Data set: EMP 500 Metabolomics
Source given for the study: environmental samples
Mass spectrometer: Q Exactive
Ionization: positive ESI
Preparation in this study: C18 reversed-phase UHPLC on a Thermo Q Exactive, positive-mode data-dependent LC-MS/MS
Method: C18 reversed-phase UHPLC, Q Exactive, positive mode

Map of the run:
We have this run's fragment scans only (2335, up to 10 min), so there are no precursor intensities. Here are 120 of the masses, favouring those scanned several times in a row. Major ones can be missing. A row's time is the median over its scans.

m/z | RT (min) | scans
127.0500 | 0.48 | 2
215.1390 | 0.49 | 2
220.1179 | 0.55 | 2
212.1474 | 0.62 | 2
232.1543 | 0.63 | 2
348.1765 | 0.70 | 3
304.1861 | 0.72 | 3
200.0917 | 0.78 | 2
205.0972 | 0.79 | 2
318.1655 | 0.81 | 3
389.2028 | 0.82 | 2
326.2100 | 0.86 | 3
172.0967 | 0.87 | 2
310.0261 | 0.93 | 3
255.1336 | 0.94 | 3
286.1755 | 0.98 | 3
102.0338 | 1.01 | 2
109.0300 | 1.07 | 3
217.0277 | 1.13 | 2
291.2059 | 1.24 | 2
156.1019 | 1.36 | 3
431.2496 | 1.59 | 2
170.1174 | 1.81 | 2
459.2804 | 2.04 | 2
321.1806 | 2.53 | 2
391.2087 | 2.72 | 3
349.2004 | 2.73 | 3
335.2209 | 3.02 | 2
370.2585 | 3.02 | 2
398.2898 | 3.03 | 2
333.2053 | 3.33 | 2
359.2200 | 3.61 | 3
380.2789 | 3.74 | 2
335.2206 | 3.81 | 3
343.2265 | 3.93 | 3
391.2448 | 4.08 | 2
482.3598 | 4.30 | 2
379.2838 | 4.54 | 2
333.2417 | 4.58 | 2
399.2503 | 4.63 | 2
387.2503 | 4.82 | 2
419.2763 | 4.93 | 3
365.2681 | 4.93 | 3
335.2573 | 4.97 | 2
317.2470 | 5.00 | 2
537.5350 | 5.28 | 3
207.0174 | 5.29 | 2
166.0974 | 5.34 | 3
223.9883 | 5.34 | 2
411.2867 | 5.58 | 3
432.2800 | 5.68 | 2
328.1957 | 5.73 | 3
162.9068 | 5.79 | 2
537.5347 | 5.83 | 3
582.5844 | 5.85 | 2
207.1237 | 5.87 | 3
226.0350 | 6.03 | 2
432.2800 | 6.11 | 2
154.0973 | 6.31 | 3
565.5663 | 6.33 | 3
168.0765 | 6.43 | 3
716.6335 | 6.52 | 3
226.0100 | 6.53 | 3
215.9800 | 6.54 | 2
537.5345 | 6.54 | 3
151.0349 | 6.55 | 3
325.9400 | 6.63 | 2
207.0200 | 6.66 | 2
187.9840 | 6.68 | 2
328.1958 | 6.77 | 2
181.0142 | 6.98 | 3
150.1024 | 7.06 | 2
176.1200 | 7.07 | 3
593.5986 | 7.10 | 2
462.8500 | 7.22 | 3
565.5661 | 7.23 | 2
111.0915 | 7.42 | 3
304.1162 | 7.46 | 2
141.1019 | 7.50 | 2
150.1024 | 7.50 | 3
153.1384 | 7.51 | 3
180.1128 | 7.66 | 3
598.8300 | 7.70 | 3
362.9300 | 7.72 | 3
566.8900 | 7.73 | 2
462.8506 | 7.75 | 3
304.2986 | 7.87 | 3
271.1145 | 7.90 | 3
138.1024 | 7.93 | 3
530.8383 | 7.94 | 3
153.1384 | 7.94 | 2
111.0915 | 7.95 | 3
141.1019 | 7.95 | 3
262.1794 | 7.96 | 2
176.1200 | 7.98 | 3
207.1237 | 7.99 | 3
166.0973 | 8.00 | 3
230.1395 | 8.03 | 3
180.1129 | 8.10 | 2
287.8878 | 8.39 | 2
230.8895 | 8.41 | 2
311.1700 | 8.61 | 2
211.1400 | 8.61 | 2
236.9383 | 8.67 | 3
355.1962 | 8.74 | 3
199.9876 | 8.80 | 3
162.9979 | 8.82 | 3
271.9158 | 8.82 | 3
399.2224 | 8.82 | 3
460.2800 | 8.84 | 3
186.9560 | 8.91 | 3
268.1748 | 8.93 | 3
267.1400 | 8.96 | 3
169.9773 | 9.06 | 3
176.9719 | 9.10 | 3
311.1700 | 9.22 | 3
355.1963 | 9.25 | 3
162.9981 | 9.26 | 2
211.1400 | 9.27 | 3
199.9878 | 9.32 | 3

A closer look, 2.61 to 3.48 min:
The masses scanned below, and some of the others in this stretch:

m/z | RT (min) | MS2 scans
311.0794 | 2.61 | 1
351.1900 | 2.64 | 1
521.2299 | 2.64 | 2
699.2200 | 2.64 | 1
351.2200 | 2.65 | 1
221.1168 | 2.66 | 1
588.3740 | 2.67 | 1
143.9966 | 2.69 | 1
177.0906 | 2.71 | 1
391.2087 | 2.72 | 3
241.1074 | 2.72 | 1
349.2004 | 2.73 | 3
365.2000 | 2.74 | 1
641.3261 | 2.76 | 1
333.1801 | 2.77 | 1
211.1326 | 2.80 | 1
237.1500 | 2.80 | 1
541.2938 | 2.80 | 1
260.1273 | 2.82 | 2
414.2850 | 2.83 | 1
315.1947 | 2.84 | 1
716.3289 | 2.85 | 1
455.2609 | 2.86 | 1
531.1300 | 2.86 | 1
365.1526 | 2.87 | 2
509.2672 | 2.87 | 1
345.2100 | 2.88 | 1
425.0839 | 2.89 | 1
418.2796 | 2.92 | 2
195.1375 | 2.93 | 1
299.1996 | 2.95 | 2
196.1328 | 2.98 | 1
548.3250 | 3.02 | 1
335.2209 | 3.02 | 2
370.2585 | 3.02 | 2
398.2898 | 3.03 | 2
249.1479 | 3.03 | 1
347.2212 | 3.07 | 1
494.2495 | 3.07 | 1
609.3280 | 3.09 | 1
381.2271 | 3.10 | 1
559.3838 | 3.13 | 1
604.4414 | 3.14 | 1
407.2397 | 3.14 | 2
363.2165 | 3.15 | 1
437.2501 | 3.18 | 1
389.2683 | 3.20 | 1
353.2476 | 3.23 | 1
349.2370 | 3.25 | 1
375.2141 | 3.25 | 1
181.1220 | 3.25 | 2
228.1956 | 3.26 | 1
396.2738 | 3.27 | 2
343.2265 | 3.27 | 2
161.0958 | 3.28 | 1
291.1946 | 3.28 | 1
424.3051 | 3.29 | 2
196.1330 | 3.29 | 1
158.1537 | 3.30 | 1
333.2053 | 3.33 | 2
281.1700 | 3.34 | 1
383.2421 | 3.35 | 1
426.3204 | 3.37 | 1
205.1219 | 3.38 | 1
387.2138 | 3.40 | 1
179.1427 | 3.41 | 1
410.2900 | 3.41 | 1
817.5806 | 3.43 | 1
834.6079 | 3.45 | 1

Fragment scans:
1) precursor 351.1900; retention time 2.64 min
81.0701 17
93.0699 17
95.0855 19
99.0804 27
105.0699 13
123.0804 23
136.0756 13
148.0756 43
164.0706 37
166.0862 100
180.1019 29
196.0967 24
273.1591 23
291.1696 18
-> C18H27N2O5+; most likely C18H26N2O5 as [M+H]+. No structure assigned. This scan alone may not settle the call. Confidence 0.74.
Ranked candidates for C18H26N2O5 [M+H]+: CCC(C)C(NC(=O)C(C)O)C(=O)NC(Cc1ccccc1)C(=O)O (in silico), p=0.11; not listed, p=0.89
Fragment ions: m/z 291.1696 C16H23N2O3+; m/z 273.1591 C16H21N2O2+; m/z 196.0967 C10H14NO3+; m/z 180.1019 C10H14NO2+; m/z 166.0862 C9H12NO2+; m/z 164.0706 C9H10NO2+; m/z 148.0756 C9H10NO+; m/z 136.0756 C8H10NO+; m/z 123.0804 C8H11O+; m/z 105.0699 C8H9+; m/z 99.0804 C6H11O+; m/z 95.0855 C7H11+; m/z 93.0699 C7H9+; m/z 81.0701 C6H9+

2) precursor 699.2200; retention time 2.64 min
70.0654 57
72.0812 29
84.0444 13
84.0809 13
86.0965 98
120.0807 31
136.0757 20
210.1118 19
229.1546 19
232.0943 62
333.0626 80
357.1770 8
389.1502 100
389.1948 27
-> Fragments with one fitting formula: 136.0757 C8H10NO+, 120.0807 C8H10N+, 86.0965 C5H12N+, 84.0809 C5H10N+, 84.0444 C4H6NO+, 72.0812 C4H10N+, 70.0654 C4H8N+. Formula candidates: C25H39N4O19+, score 0.18.

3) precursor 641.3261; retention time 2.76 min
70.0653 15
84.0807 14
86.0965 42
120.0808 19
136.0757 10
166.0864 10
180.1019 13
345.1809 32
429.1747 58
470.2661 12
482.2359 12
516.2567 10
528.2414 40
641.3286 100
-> Fragments with one fitting formula: 136.0757 C8H10NO+, 120.0808 C8H10N+, 86.0965 C5H12N+, 84.0807 C5H10N+, 70.0653 C4H8N+. Formula candidates: C31H49N2O12+, score 0.11.

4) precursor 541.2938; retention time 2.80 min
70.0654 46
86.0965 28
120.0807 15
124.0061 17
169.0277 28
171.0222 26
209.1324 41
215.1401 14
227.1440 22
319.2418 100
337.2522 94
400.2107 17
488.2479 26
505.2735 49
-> Losses from the precursor: 2 H2O to 505.2735. Formula candidates: C27H45N2O7S+, score 0.53. If C27H45N2O7S+: fragment formulas: 505.2735 C27H41N2O5S+, 488.2479 C27H38NO5S+, 227.1440 C16H19O+, 215.1401 C10H19N2O3+, 124.0061 C2H6NO3S+, 120.0807 C8H10N+, 86.0965 C5H12N+, 70.0654 C4H8N+. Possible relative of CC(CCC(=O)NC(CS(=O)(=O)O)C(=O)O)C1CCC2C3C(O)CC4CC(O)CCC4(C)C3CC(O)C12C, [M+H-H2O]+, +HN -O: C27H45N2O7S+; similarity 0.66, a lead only.

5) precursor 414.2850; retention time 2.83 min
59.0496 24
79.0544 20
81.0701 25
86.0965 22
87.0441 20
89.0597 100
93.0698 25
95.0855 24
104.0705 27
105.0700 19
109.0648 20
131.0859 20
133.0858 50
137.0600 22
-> Composition C22H40NO6+; not identified further. This scan alone may not settle the call. Confidence 0.96.
Fragment ions: m/z 137.0600 C8H9O2+; m/z 131.0859 C10H11+; m/z 109.0648 C7H9O+; m/z 105.0700 C8H9+; m/z 95.0855 C7H11+; m/z 93.0698 C7H9+; m/z 87.0441 C4H7O2+; m/z 81.0701 C6H9+; m/z 79.0544 C6H7+; m/z 59.0496 C3H7O+

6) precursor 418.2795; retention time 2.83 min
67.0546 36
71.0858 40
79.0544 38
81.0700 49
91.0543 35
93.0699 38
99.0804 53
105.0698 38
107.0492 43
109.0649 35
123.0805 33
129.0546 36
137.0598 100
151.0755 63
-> Ion formula probably C21H40NO7+. Confidence 0.70.
Fragment ions: m/z 151.0755 C9H11O2+; m/z 137.0598 C8H9O2+; m/z 129.0546 C6H9O3+; m/z 123.0805 C8H11O+; m/z 109.0649 C7H9O+; m/z 107.0492 C7H7O+; m/z 105.0698 C8H9+; m/z 99.0804 C6H11O+; m/z 93.0699 C7H9+; m/z 91.0543 C7H7+; m/z 81.0700 C6H9+; m/z 79.0544 C6H7+; m/z 71.0858 C5H11+; m/z 67.0546 C5H7+

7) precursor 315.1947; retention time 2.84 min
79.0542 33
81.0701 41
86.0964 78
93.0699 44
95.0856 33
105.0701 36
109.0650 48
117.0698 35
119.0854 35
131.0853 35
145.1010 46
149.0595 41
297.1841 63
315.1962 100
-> Losses from the precursor: H2O to 297.1841. Fragments with one fitting formula: 145.1010 C11H13+, 131.0853 C10H11+, 119.0854 C9H11+, 117.0698 C9H9+, 109.0650 C7H9O+, 105.0701 C8H9+, 95.0856 C7H11+, 93.0699 C7H9+, 86.0964 C5H12N+, 81.0701 C6H9+, 79.0542 C6H7+.

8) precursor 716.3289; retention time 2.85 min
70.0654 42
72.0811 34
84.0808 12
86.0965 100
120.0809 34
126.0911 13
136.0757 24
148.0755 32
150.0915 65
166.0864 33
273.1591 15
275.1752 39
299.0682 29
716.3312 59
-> Ion formula probably C38H46N5O9+. Confidence 0.61.
Fragment ions: m/z 716.3312 precursor; m/z 275.1752 C16H23N2O2+; m/z 273.1591 C16H21N2O2+; m/z 166.0864 C9H12NO2+; m/z 150.0915 C9H12NO+; m/z 148.0755 C9H10NO+; m/z 136.0757 C8H10NO+; m/z 126.0911 C7H12NO+; m/z 120.0809 C8H10N+; m/z 86.0965 C5H12N+; m/z 84.0808 C5H10N+; m/z 72.0811 C4H10N+; m/z 70.0654 C4H8N+

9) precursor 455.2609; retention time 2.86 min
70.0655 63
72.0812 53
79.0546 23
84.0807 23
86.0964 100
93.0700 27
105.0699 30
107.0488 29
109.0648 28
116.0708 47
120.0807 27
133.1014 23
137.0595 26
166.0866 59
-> Fragments with one fitting formula: 133.1014 C10H13+, 120.0807 C8H10N+, 116.0708 C5H10NO2+, 109.0648 C7H9O+, 105.0699 C8H9+, 93.0700 C7H9+, 86.0964 C5H12N+, 84.0807 C5H10N+, 79.0546 C6H7+, 72.0812 C4H10N+, 70.0655 C4H8N+.

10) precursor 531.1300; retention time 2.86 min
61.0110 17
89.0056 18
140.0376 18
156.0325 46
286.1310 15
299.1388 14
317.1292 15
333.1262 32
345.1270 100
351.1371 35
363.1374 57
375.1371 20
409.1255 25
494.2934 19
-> No confident match or formula.

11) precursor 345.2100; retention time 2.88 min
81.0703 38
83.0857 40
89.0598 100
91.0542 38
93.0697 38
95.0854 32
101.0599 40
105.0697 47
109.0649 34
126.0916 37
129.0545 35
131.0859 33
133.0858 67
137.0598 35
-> Fragments with one fitting formula: 131.0859 C10H11+, 126.0916 C7H12NO+, 109.0649 C7H9O+, 105.0697 C8H9+, 101.0599 C5H9O2+, 95.0854 C7H11+, 93.0697 C7H9+, 91.0542 C7H7+, 89.0598 C4H9O2+, 83.0857 C6H11+, 81.0703 C6H9+.

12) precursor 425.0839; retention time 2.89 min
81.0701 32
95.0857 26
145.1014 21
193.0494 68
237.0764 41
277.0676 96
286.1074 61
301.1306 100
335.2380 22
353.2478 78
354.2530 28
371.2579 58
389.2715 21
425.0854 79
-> Fragments with one fitting formula: 145.1014 C11H13+, 95.0857 C7H11+, 81.0701 C6H9+.

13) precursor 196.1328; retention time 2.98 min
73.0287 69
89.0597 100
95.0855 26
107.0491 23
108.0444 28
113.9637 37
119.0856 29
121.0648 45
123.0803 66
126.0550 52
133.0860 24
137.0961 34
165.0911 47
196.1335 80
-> Composition C11H18NO2+; not identified further. Confidence 0.98.
Fragment ions: m/z 196.1335 precursor; m/z 165.0911 C10H13O2+; m/z 137.0961 C9H13O+; m/z 126.0550 C6H8NO2+; m/z 123.0803 C8H11O+; m/z 121.0648 C8H9O+; m/z 119.0856 C9H11+; m/z 108.0444 C6H6NO+; m/z 107.0491 C7H7O+; m/z 95.0855 C7H11+; m/z 73.0287 C3H5O2+

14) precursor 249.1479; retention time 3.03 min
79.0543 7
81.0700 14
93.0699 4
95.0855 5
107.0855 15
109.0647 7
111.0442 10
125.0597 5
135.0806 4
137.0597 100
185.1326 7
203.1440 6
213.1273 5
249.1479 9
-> Composition C15H21O3+; not identified further. Confidence 1.00.
Fragment ions: m/z 249.1479 precursor; m/z 213.1273 C15H17O+; m/z 203.1440 C14H19O+; m/z 185.1326 C14H17+; m/z 137.0597 C8H9O2+; m/z 135.0806 C9H11O+; m/z 125.0597 C7H9O2+; m/z 111.0442 C6H7O2+; m/z 109.0647 C7H9O+; m/z 107.0855 C8H11+; m/z 95.0855 C7H11+; m/z 93.0699 C7H9+; m/z 81.0700 C6H9+; m/z 79.0543 C6H7+

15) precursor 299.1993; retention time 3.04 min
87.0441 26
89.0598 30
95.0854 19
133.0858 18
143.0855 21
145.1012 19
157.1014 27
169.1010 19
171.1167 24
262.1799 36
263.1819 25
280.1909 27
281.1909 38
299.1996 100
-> Composition C20H27O2+; not identified further. Confidence 1.00.
Fragment ions: m/z 299.1996 precursor; m/z 281.1909 C20H25O+; m/z 171.1167 C13H15+; m/z 169.1010 C13H13+; m/z 157.1014 C12H13+; m/z 145.1012 C11H13+; m/z 143.0855 C11H11+; m/z 95.0854 C7H11+; m/z 87.0441 C4H7O2+

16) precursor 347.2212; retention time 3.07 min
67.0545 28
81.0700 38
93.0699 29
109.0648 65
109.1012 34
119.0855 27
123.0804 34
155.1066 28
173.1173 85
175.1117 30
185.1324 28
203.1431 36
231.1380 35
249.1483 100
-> C21H31O4+; most likely C21H30O4 as [M+H]+. No structure assigned. Confidence 0.84.
Fragment ions: m/z 249.1483 C15H21O3+; m/z 231.1380 C15H19O2+; m/z 203.1431 C14H19O+; m/z 185.1324 C14H17+; m/z 175.1117 C12H15O+; m/z 173.1173 C9H17O3+; m/z 155.1066 C9H15O2+; m/z 123.0804 C8H11O+; m/z 119.0855 C9H11+; m/z 109.1012 C8H13+; m/z 109.0648 C7H9O+; m/z 93.0699 C7H9+; m/z 81.0700 C6H9+; m/z 67.0545 C5H7+

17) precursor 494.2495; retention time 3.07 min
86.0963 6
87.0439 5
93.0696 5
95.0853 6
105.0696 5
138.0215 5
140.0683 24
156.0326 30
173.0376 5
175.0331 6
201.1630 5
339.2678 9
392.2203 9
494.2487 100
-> Fragments with one fitting formula: 105.0696 C8H9+, 95.0853 C7H11+, 93.0696 C7H9+, 87.0439 C4H7O2+, 86.0963 C5H12N+.

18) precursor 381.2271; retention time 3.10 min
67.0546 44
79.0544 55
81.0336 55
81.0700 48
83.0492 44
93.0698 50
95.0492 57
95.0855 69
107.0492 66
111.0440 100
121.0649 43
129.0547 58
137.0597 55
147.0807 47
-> Composition C21H33O6+; not identified further. Confidence 0.98.
Fragment ions: m/z 147.0807 C10H11O+; m/z 137.0597 C8H9O2+; m/z 129.0547 C6H9O3+; m/z 121.0649 C8H9O+; m/z 111.0440 C6H7O2+; m/z 107.0492 C7H7O+; m/z 95.0855 C7H11+; m/z 95.0492 C6H7O+; m/z 93.0698 C7H9+; m/z 83.0492 C5H7O+; m/z 81.0700 C6H9+; m/z 81.0336 C5H5O+; m/z 79.0544 C6H7+; m/z 67.0546 C5H7+

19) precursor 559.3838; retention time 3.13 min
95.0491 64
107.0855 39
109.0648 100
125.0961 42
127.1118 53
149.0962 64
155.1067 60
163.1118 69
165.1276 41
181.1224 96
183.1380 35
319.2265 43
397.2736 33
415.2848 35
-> Fragments with one fitting formula: 165.1276 C11H17O+, 163.1118 C11H15O+, 155.1067 C9H15O2+, 149.0962 C10H13O+, 127.1118 C8H15O+, 125.0961 C8H13O+, 109.0648 C7H9O+, 107.0855 C8H11+, 95.0491 C6H7O+. Formula candidates: C31H51N4O5+, score 0.13.

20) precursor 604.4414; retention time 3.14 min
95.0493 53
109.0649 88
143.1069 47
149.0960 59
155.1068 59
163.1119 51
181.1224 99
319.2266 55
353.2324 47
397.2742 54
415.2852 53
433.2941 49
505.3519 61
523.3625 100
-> Fragments with one fitting formula: 163.1119 C11H15O+, 155.1068 C9H15O2+, 149.0960 C10H13O+, 143.1069 C8H15O2+, 109.0649 C7H9O+, 95.0493 C6H7O+.

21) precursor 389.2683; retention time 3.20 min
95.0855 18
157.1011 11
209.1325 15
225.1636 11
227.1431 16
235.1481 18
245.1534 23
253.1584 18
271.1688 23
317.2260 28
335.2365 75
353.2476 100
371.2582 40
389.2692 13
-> Composition C24H37O4+; not identified further. Confidence 1.00. Likely class: Steroids and steroid derivatives.
Fragment ions: m/z 389.2692 precursor; m/z 371.2582 C24H35O3+; m/z 353.2476 C24H33O2+; m/z 335.2365 C24H31O+; m/z 317.2260 C24H29+; m/z 271.1688 C18H23O2+; m/z 245.1534 C16H21O2+; m/z 227.1431 C16H19O+; m/z 225.1636 C17H21+; m/z 209.1325 C16H17+; m/z 157.1011 C12H13+; m/z 95.0855 C7H11+

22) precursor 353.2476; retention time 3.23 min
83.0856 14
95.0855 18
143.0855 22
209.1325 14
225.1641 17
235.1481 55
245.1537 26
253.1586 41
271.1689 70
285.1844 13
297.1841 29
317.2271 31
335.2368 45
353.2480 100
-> Composition C24H33O2+; not identified further. Confidence 0.99. Likely class: Steroids and steroid derivatives.
Fragment ions: m/z 353.2480 precursor; m/z 335.2368 C24H31O+; m/z 317.2271 C24H29+; m/z 297.1841 C20H25O2+; m/z 285.1844 C19H25O2+; m/z 271.1689 C18H23O2+; m/z 253.1586 C18H21O+; m/z 245.1537 C16H21O2+; m/z 235.1481 C18H19+; m/z 225.1641 C17H21+; m/z 209.1325 C16H17+; m/z 143.0855 C11H11+; m/z 95.0855 C7H11+; m/z 83.0856 C6H11+

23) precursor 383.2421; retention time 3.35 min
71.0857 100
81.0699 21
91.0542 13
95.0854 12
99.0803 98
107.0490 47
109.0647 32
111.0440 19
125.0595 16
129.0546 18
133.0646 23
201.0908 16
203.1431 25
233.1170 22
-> Composition C21H35O6+; not identified further. Confidence 1.00.
Fragment ions: m/z 203.1431 C14H19O+; m/z 201.0908 C13H13O2+; m/z 133.0646 C9H9O+; m/z 129.0546 C6H9O3+; m/z 125.0595 C7H9O2+; m/z 111.0440 C6H7O2+; m/z 109.0647 C7H9O+; m/z 107.0490 C7H7O+; m/z 99.0803 C6H11O+; m/z 95.0854 C7H11+; m/z 91.0542 C7H7+; m/z 81.0699 C6H9+; m/z 71.0857 C5H11+

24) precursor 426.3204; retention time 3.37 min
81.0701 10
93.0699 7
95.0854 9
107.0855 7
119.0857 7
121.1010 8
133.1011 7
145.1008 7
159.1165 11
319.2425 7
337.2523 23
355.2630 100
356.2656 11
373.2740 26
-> Tentative: cholic acid (C24H40O5, [M+NH4]+), CC(CCC(=O)O)C1CCC2C3C(O)CC4CC(O)CCC4(C)C3CC(O)C12C, or a close isomer.
Fragment ions: m/z 373.2740 C24H37O3+; m/z 355.2630 C24H35O2+; m/z 337.2523 C24H33O+; m/z 159.1165 C12H15+; m/z 145.1008 C11H13+; m/z 133.1011 C10H13+; m/z 121.1010 C9H13+; m/z 119.0857 C9H11+; m/z 107.0855 C8H11+; m/z 95.0854 C7H11+; m/z 93.0699 C7H9+; m/z 81.0701 C6H9+

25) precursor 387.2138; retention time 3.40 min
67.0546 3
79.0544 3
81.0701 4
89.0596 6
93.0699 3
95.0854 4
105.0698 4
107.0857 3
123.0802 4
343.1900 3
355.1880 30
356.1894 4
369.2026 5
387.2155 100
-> C21H32NaO5+; most likely C21H32O5 as [M+Na]+. No structure assigned. Confidence 0.99.
Fragment ions: m/z 387.2155 precursor; m/z 369.2026 C21H30NaO4+; m/z 355.1880 C20H28NaO4+; m/z 123.0802 C8H11O+; m/z 107.0857 C8H11+; m/z 105.0698 C8H9+; m/z 95.0854 C7H11+; m/z 93.0699 C7H9+; m/z 81.0701 C6H9+; m/z 79.0544 C6H7+; m/z 67.0546 C5H7+

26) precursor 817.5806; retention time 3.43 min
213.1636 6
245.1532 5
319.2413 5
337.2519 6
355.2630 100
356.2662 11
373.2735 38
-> Comes out with scan 24, and the two masses fit one molecule, C24H40O5, as [M+NH4]+ there and [2M+H]+ here. The ion is then C48H81O10+.
Fragment ions: m/z 373.2735 C24H37O3+; m/z 355.2630 C24H35O2+; m/z 337.2519 C24H33O+; m/z 319.2413 C24H31+; m/z 245.1532 C16H21O2+; m/z 213.1636 C16H21+

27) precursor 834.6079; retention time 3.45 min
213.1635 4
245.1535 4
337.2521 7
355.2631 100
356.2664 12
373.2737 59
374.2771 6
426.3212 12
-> Elutes with scan 24, and together they fit one molecule, C24H40O5, as [M+NH4]+ there and [2M+NH4]+ here. The ion is then C48H84NO10+.
Fragment ions: m/z 426.3212 C24H44NO5+; m/z 373.2737 C24H37O3+; m/z 355.2631 C24H35O2+; m/z 337.2521 C24H33O+; m/z 245.1535 C16H21O2+; m/z 213.1635 C16H21+

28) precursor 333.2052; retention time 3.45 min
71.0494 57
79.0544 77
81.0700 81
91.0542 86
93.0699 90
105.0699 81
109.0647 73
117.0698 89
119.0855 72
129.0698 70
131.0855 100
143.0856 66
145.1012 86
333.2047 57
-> Composition C20H29O4+; not identified further. Confidence 1.00.
Fragment ions: m/z 333.2047 precursor; m/z 145.1012 C11H13+; m/z 143.0856 C11H11+; m/z 131.0855 C10H11+; m/z 129.0698 C10H9+; m/z 119.0855 C9H11+; m/z 117.0698 C9H9+; m/z 109.0647 C7H9O+; m/z 105.0699 C8H9+; m/z 93.0699 C7H9+; m/z 91.0542 C7H7+; m/z 81.0700 C6H9+; m/z 79.0544 C6H7+; m/z 71.0494 C4H7O+

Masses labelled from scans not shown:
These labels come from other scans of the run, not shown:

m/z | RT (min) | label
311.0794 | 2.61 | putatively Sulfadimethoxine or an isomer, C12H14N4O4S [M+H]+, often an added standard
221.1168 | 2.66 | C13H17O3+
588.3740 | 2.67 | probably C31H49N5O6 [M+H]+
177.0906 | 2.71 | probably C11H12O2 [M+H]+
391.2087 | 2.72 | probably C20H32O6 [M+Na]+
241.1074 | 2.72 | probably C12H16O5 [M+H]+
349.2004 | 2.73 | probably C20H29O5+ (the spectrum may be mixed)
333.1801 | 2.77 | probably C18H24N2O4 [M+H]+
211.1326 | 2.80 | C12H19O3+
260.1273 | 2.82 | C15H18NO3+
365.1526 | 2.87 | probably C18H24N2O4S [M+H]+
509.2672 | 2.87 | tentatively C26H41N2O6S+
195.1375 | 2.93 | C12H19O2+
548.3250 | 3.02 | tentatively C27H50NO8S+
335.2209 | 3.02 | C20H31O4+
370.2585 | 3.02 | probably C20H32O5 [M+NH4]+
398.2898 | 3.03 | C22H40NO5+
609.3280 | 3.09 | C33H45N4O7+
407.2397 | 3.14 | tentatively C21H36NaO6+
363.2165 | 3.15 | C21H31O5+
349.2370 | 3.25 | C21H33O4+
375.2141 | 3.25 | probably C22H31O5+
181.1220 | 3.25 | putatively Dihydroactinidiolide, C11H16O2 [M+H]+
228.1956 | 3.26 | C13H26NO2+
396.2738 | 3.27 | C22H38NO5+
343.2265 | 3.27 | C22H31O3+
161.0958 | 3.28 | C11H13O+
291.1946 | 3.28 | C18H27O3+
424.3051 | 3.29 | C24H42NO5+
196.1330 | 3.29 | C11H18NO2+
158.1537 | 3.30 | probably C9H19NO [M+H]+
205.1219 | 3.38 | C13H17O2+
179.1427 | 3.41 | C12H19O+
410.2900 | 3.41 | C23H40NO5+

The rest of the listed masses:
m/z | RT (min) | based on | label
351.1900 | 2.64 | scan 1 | probably C18H26N2O5 [M+H]+
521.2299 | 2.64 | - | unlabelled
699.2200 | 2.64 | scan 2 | unlabelled
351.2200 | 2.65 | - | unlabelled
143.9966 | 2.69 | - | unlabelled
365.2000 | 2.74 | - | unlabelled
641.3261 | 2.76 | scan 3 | unlabelled
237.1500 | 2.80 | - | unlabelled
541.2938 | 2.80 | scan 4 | unlabelled
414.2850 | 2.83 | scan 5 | probably C22H40NO6+
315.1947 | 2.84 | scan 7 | unlabelled
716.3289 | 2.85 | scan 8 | tentatively C38H46N5O9+
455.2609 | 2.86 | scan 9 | unlabelled
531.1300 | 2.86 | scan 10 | unlabelled
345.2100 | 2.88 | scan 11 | unlabelled
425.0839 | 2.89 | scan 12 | unlabelled
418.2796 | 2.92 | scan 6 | tentatively C21H40NO7+
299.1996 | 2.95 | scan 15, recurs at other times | C20H27O2+ (perhaps background, or a peak's tail)
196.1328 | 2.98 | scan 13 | C11H18NO2+
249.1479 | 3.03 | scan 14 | C15H21O3+
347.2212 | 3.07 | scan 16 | probably C21H30O4 [M+H]+
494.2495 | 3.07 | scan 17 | unlabelled
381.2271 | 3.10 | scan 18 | C21H33O6+
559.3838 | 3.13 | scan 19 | unlabelled
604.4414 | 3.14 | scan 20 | unlabelled
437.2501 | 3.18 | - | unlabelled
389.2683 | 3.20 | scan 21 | C24H37O4+
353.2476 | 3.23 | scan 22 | C24H33O2+
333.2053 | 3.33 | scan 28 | C20H29O4+
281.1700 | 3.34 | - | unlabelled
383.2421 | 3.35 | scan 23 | C21H35O6+
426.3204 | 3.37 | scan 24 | tentatively cholic acid or an isomer, C24H40O5 [M+NH4]+
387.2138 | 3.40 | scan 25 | probably C21H32O5 [M+Na]+
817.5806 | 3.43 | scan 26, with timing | probably [2M+H]+ of the molecule that gives 426.3204 (tentatively cholic acid or an isomer)
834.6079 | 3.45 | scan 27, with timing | probably [2M+NH4]+ of the molecule that gives 426.3204 (tentatively cholic acid or an isomer)

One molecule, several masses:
- At 3.37 min, 3 masses probably come from one molecule, tentatively cholic acid or an isomer (C24H40O5): 426.3204 [M+NH4]+, 817.5806 [2M+H]+ and 834.6079 [2M+NH4]+.